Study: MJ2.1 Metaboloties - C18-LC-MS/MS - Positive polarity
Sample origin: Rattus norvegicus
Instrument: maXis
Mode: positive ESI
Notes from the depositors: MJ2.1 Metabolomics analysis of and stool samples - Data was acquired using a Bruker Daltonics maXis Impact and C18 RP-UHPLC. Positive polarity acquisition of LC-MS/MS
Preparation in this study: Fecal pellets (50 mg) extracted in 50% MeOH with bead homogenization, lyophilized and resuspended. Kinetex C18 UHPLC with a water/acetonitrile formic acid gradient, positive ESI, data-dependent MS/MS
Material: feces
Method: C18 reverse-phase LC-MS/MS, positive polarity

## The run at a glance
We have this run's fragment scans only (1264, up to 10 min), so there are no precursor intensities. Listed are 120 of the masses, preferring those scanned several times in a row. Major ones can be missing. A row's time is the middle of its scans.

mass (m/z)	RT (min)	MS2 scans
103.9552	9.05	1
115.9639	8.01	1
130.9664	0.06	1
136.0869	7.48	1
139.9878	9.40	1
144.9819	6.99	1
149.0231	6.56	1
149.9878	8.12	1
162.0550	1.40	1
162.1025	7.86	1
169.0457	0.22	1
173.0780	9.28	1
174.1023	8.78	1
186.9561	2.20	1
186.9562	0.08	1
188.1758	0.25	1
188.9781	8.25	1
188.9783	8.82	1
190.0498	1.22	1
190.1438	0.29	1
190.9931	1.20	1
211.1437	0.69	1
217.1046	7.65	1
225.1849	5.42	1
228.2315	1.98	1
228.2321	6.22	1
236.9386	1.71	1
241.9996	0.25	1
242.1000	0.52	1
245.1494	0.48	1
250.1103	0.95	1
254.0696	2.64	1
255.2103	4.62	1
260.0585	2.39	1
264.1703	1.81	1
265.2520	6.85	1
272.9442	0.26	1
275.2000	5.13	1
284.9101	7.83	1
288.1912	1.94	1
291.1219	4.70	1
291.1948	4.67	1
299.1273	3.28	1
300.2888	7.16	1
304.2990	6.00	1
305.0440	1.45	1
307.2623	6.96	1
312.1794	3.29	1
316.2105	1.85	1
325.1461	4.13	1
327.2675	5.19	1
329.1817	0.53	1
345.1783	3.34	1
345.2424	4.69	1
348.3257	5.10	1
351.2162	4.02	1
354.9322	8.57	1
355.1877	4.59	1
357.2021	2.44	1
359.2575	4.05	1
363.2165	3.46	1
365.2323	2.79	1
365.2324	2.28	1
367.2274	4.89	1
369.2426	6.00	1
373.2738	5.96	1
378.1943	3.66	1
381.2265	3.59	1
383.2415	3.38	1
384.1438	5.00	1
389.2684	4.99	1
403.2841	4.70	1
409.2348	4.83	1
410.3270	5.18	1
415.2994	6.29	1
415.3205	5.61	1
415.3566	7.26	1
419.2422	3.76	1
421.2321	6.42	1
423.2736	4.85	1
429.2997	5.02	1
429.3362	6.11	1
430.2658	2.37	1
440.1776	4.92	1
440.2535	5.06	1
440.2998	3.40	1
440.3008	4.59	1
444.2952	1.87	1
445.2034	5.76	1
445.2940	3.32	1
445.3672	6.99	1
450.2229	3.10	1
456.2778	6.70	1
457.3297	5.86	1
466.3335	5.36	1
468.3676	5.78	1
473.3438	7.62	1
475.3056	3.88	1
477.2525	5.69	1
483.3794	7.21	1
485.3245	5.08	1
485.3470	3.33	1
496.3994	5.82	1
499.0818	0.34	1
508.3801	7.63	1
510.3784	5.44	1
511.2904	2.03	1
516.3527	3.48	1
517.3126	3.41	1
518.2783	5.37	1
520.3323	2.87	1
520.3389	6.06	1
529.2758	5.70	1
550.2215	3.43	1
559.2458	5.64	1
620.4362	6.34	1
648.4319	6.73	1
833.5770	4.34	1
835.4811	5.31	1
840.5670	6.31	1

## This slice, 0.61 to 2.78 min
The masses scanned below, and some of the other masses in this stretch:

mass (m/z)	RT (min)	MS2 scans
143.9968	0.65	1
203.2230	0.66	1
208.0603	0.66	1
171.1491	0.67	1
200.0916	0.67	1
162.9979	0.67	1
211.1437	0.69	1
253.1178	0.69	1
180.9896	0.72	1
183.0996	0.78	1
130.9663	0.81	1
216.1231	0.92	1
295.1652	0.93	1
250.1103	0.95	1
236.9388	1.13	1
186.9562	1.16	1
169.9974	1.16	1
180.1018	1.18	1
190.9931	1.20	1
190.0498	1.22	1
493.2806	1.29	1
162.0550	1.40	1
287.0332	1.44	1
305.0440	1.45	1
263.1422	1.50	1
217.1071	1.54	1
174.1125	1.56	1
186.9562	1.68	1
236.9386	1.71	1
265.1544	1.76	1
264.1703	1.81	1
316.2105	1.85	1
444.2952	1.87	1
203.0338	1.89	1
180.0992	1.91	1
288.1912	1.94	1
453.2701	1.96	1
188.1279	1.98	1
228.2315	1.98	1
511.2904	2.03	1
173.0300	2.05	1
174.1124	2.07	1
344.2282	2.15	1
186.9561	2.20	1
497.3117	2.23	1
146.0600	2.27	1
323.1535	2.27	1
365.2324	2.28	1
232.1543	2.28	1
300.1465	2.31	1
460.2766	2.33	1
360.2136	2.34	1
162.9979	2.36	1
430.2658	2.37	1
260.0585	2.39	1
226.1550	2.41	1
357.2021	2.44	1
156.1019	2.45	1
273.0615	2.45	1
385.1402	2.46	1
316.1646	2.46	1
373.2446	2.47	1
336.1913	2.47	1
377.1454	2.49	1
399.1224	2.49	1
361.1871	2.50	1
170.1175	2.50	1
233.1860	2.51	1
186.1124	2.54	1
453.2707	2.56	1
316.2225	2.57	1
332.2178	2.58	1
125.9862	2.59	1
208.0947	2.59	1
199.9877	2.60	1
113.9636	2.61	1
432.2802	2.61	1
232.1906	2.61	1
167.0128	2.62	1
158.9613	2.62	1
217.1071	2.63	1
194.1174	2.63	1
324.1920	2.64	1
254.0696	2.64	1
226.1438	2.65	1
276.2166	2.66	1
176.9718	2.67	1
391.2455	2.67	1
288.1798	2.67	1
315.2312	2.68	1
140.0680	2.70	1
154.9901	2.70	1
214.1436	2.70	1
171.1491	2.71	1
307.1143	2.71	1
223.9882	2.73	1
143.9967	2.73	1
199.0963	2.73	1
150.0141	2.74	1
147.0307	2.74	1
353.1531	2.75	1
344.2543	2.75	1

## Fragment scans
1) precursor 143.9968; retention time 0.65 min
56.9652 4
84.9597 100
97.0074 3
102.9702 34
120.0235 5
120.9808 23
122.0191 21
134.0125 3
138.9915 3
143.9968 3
Likely inorganic or metal-containing ion.

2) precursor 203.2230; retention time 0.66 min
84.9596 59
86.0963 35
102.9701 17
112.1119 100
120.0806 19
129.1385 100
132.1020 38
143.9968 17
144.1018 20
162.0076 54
Ion formula C10H27N4+; adduct and structure open. Some main peaks are unassigned, so the spectrum may be mixed.

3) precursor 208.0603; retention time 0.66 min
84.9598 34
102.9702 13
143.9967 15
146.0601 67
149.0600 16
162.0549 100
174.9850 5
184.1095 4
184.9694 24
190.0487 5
Likely calcium adduct ion: CaC4H14N3O4+.

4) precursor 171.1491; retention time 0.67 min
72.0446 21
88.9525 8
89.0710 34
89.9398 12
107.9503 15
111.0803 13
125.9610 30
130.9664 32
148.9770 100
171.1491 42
Best ion formula, uncertain: C9H19N2O+. Some main peaks are unassigned, so the spectrum may be mixed.

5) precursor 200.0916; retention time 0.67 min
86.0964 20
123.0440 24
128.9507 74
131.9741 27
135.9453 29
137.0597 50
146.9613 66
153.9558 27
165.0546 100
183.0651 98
Best ion formula, uncertain: C9H14NO4+.

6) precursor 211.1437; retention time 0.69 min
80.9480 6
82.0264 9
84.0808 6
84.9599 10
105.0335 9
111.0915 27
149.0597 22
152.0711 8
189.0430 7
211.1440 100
Ion C11H19N2O2+, likely [M+H]+ of C11H18N2O2; structure open.

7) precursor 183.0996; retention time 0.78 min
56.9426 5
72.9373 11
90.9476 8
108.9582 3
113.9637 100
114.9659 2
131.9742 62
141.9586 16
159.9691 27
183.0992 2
Likely inorganic or metal-containing ion.

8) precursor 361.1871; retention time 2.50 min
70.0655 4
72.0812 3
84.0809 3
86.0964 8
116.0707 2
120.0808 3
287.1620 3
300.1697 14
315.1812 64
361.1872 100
Best ion formula, uncertain: C18H25N4O4+.

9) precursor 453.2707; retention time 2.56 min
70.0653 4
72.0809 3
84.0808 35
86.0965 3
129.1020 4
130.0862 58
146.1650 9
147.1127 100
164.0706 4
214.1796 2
Best ion formula, uncertain: C22H37N4O6+. This ion alone may not settle the call.

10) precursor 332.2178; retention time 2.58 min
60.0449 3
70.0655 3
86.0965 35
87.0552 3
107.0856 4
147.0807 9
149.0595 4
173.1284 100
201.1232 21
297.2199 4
Ion C15H30N3O5+, likely [M+H]+ of C15H29N3O5; structure open. Class: Carboxylic acids and derivatives.
Possible structures for C15H29N3O5 [M+H]+ (probability):
Ser-Ile-Ile, CCC(C)C(NC(=O)C(NC(=O)C(N)CO)C(C)CC)C(=O)O 0.16
Ser-Ile-Leu, CCC(C)C(NC(=O)C(N)CO)C(=O)NC(CC(C)C)C(=O)O 0.10
Ser-Leu-Leu, CC(C)CC(NC(=O)C(CC(C)C)NC(=O)C(N)CO)C(=O)O 0.04
Ser-Leu-Ile, CCC(C)C(NC(=O)C(CC(C)C)NC(=O)C(N)CO)C(=O)O 0.04
none of these 0.66

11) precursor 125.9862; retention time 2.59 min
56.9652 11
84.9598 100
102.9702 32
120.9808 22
Likely calcium adduct ion: CaC3H4NO2+.

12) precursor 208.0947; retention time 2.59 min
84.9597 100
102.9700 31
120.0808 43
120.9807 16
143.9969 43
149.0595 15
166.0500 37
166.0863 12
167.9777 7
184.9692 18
Best ion formula, uncertain: C9H15NNaO3+. This ion alone may not settle the call. Some main peaks are unassigned, so the spectrum may be mixed.

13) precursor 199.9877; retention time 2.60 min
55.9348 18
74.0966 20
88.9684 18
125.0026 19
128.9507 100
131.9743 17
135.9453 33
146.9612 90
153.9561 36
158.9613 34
Likely inorganic or metal-containing ion.

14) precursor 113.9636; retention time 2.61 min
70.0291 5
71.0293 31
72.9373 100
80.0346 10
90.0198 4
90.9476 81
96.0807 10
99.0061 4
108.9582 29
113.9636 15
Likely iron adduct ion: FeC2H4NO+.

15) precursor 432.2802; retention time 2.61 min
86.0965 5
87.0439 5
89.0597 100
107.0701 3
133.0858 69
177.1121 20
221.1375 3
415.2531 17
Assigned ions: 415.2531 C18H39O10+, 177.1121 C8H17O4+, 133.0858 C6H13O3+, 89.0597 C4H9O2+. Likely Nonaethylene glycol, OCCOCCOCCOCCOCCOCCOCCOCCOCCO (C18H38O10, [M+NH4]+). Class: Organooxygen compounds.
Possible structures for C18H38O10 [M+NH4]+ (probability):
Nonaethylene glycol, OCCOCCOCCOCCOCCOCCOCCOCCOCCO 0.76
none of these 0.24

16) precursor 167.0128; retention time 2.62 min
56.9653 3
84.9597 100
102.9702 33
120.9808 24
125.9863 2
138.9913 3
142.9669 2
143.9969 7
Likely inorganic or metal-containing ion.

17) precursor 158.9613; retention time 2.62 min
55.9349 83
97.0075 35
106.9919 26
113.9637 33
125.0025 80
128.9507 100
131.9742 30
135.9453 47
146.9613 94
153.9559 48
Likely salt cluster ion.

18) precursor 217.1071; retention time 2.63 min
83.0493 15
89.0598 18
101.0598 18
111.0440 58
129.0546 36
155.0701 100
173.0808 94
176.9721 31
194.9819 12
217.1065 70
[M+H]+ of C10H16O5; best candidate, uncertain: Lactone G (AA-DEG), O=C1CCCCC(=O)OCCOCCO1.
Possible structures for C10H16O5 [M+H]+ (probability):
Lactone G (AA-DEG), O=C1CCCCC(=O)OCCOCCO1 0.61
none of these 0.39

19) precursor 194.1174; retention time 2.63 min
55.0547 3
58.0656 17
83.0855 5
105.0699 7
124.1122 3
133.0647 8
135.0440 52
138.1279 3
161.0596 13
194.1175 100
Best ion formula, uncertain: C11H16NO2+.

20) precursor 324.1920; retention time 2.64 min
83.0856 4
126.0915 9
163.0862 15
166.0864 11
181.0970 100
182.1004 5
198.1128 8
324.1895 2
Formula candidates: C16H26N3O4+, score 0.87. Top candidate: [M+H]+ of C16H25N3O4. Under C16H26N3O4+: fragment formulas: 181.0970 C9H13N2O2+, 166.0864 C9H12NO2+, 163.0862 C9H11N2O+.

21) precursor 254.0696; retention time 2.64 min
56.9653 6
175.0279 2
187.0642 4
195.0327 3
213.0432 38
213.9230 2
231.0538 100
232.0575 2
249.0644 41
Likely metal adduct ion.

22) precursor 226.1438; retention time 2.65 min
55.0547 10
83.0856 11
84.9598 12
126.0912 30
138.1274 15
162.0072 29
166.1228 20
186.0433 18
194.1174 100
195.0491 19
Fragment formulas: 194.1174 C11H16NO2+, 166.1228 C10H16NO+, 126.0912 C7H12NO+. Ion C12H20NO3+, likely [M+H]+ of C12H19NO3; structure open.

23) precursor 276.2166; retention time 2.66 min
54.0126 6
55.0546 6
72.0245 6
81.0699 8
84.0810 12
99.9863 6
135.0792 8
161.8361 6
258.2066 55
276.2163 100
Peaks explained: 258.2066 C14H28NO3+, 84.0810 C5H10N+. Best ion formula, uncertain: C14H30NO4+.
Possible structures for C14H29NO4 [M+H]+ (probability):
2-(hydroxymethyl)-1-octylpiperidine-3,4,5-triol, CCCCCCCCN1CC(O)C(O)C(O)C1CO 0.09
CCCCCCCCC(O)C1NC(CO)C(O)C1O 0.06
CCCCCCC(O)C(O)CCCCC(O)C(N)=O (in silico) 0.06
none of these 0.79

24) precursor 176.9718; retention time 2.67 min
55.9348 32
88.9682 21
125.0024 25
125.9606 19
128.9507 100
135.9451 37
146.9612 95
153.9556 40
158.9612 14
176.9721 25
Likely inorganic or metal-containing ion.

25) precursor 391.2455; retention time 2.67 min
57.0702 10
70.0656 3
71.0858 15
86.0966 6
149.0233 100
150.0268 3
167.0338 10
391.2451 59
Best ion formula, uncertain: C21H36NaO5+. The call may need more than this one scan.
Possible structures for C21H36O5 [M+Na]+ (probability):
1,2r-diacetoxy-4r-hydroxy-n-heptadeca-16-yne, C#CCCCCCCCCCCCC(O)CC(COC(C)=O)OC(C)=O 0.05
[(2R,4R)-2-acetyloxy-1-hydroxyheptadec-16-yn-4-yl] acetate, C#CCCCCCCCCCCCC(CC(CO)OC(C)=O)OC(C)=O 0.05
none of these 0.90

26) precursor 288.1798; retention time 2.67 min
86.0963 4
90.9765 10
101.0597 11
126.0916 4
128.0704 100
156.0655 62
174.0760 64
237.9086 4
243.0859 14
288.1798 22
Ion C14H26NO5+, likely [M+H]+ of C14H25NO5; structure open. Class: Carboxylic acids and derivatives.

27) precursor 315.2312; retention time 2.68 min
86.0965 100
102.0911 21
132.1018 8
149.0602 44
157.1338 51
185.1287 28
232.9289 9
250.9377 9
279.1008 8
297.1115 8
Low-mass fragments fit 86.0965 C5H12N+.

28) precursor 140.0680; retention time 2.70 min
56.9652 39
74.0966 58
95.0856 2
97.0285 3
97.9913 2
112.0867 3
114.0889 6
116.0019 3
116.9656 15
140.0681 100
Not annotated.

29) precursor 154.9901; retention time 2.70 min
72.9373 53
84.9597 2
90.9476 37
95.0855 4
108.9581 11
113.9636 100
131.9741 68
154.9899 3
Likely inorganic or metal-containing ion.

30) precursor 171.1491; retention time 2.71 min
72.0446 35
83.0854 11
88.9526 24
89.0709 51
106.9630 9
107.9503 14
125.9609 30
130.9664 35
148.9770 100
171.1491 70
Best ion formula, uncertain: C9H19N2O+. Some main peaks are unassigned, so the spectrum may be mixed.

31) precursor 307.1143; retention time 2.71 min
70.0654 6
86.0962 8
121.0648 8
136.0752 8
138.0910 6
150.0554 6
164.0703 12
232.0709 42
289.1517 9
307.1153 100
Low-mass fragments fit 121.0648 C8H9O+, 86.0962 C5H12N+, 70.0654 C4H8N+.

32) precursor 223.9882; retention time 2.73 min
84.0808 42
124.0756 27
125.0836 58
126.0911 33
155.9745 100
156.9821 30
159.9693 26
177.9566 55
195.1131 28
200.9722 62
Likely inorganic or metal-containing ion.

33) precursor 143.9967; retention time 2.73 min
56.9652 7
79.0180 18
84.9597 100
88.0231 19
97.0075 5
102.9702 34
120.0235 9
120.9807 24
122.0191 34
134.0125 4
Likely inorganic or metal-containing ion. A better scan would help confirm this.

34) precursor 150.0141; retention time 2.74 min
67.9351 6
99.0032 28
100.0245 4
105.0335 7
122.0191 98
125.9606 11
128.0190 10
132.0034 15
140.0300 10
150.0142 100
Neutral losses: H2O to 132.0034, CO to 122.0191.

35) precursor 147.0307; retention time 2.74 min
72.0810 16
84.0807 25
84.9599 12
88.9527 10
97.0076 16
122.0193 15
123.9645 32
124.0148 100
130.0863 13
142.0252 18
Not annotated.

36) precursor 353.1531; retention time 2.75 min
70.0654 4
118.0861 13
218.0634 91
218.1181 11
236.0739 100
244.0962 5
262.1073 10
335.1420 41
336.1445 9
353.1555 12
Formula candidates: C17H25N2O4S+, score 0.56. Top candidate: [M+H]+ of C17H24N2O4S. Neutral losses: H2O to 335.1420. Low-mass fragments fit 118.0861 C5H12NO2+.

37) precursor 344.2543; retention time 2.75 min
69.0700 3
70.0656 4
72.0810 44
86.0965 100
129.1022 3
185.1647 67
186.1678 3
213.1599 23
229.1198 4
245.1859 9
Assigned ions: 245.1859 C12H25N2O3+, 213.1599 C11H21N2O2+, 185.1647 C10H21N2O+, 86.0965 C5H12N+, 72.0810 C4H10N+. Ion C17H34N3O4+, likely [M+H]+ of C17H33N3O4; structure open. Class: Polypeptides.
Possible structures for C17H33N3O4 [M+H]+ (probability):
Val-Ile-Ile, CCC(C)C(NC(=O)C(NC(=O)C(N)C(C)C)C(C)CC)C(=O)O 0.06
Val-Ile-Leu, CCC(C)C(NC(=O)C(N)C(C)C)C(=O)NC(CC(C)C)C(=O)O 0.04
Val-Leu-Ile, CCC(C)C(NC(=O)C(CC(C)C)NC(=O)C(N)C(C)C)C(=O)O 0.03
none of these 0.87

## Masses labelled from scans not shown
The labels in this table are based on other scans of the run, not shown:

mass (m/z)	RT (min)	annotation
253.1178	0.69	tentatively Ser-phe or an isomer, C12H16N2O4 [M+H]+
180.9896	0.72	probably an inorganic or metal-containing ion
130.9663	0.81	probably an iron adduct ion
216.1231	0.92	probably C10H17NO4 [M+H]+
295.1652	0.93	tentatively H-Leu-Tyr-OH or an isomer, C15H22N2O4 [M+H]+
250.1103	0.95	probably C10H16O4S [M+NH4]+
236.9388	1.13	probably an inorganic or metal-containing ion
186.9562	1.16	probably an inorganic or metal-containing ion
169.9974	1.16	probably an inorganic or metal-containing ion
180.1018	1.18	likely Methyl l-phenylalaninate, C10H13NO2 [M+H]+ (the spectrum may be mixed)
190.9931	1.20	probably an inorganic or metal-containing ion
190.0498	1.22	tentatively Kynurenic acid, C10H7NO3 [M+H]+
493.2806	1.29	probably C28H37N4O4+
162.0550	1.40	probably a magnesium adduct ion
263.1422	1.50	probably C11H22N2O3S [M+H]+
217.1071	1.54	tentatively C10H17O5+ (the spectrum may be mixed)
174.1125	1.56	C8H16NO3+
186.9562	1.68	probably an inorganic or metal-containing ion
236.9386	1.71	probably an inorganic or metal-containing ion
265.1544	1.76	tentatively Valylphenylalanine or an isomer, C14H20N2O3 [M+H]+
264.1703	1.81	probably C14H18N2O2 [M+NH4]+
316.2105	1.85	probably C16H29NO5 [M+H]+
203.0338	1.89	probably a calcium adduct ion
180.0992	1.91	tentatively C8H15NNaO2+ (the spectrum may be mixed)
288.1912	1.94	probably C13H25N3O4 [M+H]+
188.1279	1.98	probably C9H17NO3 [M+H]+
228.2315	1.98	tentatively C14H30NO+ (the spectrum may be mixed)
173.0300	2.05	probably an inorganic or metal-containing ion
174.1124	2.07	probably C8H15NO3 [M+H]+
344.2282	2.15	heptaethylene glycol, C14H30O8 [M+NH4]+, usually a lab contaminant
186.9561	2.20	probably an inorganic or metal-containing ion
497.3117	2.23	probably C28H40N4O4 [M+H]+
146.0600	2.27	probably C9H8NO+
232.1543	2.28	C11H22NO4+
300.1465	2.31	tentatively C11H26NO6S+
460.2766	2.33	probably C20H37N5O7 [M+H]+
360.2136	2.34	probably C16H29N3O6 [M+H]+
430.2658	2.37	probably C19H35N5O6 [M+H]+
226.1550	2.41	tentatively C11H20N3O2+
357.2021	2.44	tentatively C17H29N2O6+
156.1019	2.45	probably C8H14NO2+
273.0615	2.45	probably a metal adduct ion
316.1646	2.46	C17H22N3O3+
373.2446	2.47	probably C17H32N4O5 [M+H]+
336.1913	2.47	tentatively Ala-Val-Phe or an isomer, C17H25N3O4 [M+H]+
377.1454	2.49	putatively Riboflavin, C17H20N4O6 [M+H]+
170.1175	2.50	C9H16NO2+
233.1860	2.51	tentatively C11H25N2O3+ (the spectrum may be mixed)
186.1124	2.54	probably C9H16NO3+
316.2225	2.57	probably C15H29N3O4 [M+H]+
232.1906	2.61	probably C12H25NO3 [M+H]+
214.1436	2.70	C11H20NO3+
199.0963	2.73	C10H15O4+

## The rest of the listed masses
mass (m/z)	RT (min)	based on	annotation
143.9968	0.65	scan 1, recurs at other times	probably an inorganic or metal-containing ion (perhaps background, or a peak's tail)
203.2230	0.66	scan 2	probably C10H27N4+ (the spectrum may be mixed)
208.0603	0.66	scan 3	probably a calcium adduct ion
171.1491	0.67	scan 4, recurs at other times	tentatively C9H19N2O+ (the spectrum may be mixed) (perhaps background, or a peak's tail)
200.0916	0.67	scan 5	tentatively C9H14NO4+
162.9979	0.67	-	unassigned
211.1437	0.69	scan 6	probably C11H18N2O2 [M+H]+
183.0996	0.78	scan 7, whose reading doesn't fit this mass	unassigned
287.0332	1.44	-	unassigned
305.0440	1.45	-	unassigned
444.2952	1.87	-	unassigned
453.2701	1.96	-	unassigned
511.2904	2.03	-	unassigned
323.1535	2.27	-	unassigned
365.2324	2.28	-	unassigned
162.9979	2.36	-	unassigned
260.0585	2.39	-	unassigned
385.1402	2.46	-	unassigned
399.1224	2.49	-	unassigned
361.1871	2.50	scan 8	tentatively C18H25N4O4+
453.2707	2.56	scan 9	tentatively C22H37N4O6+
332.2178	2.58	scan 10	probably C15H29N3O5 [M+H]+
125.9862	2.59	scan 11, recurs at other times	probably a calcium adduct ion (perhaps background, or a peak's tail)
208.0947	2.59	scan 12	tentatively C9H15NNaO3+ (the spectrum may be mixed)
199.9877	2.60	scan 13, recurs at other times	probably an inorganic or metal-containing ion (perhaps background, or a peak's tail)
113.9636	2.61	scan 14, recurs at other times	probably an iron adduct ion (perhaps background, or a peak's tail)
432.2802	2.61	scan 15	likely Nonaethylene glycol, C18H38O10 [M+NH4]+, usually a lab contaminant
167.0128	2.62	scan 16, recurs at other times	probably an inorganic or metal-containing ion (perhaps background, or a peak's tail)
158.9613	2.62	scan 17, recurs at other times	probably a salt cluster ion (perhaps background, or a peak's tail)
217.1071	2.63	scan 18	tentatively Lactone G (AA-DEG), C10H16O5 [M+H]+, usually a lab contaminant
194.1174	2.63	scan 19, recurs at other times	tentatively C11H16NO2+ (perhaps background, or a peak's tail)
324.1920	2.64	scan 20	unassigned
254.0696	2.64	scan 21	probably a metal adduct ion
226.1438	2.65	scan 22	probably C12H19NO3 [M+H]+
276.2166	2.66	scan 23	tentatively C14H30NO4+
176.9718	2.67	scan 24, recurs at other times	probably an inorganic or metal-containing ion (perhaps background, or a peak's tail)
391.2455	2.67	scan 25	tentatively C21H36NaO5+
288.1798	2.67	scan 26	probably C14H25NO5 [M+H]+
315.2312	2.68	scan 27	unassigned
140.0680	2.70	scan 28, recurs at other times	unassigned (perhaps background, or a peak's tail)
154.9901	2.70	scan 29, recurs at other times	probably an inorganic or metal-containing ion (perhaps background, or a peak's tail)
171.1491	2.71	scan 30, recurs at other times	tentatively C9H19N2O+ (the spectrum may be mixed) (perhaps background, or a peak's tail)
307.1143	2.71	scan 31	unassigned
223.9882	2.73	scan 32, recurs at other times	probably an inorganic or metal-containing ion (perhaps background, or a peak's tail)
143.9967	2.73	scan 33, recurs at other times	probably an inorganic or metal-containing ion (perhaps background, or a peak's tail)
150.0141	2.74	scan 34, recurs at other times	unassigned (perhaps background, or a peak's tail)
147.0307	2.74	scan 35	unassigned
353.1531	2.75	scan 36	unassigned
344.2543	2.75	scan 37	probably C17H33N3O4 [M+H]+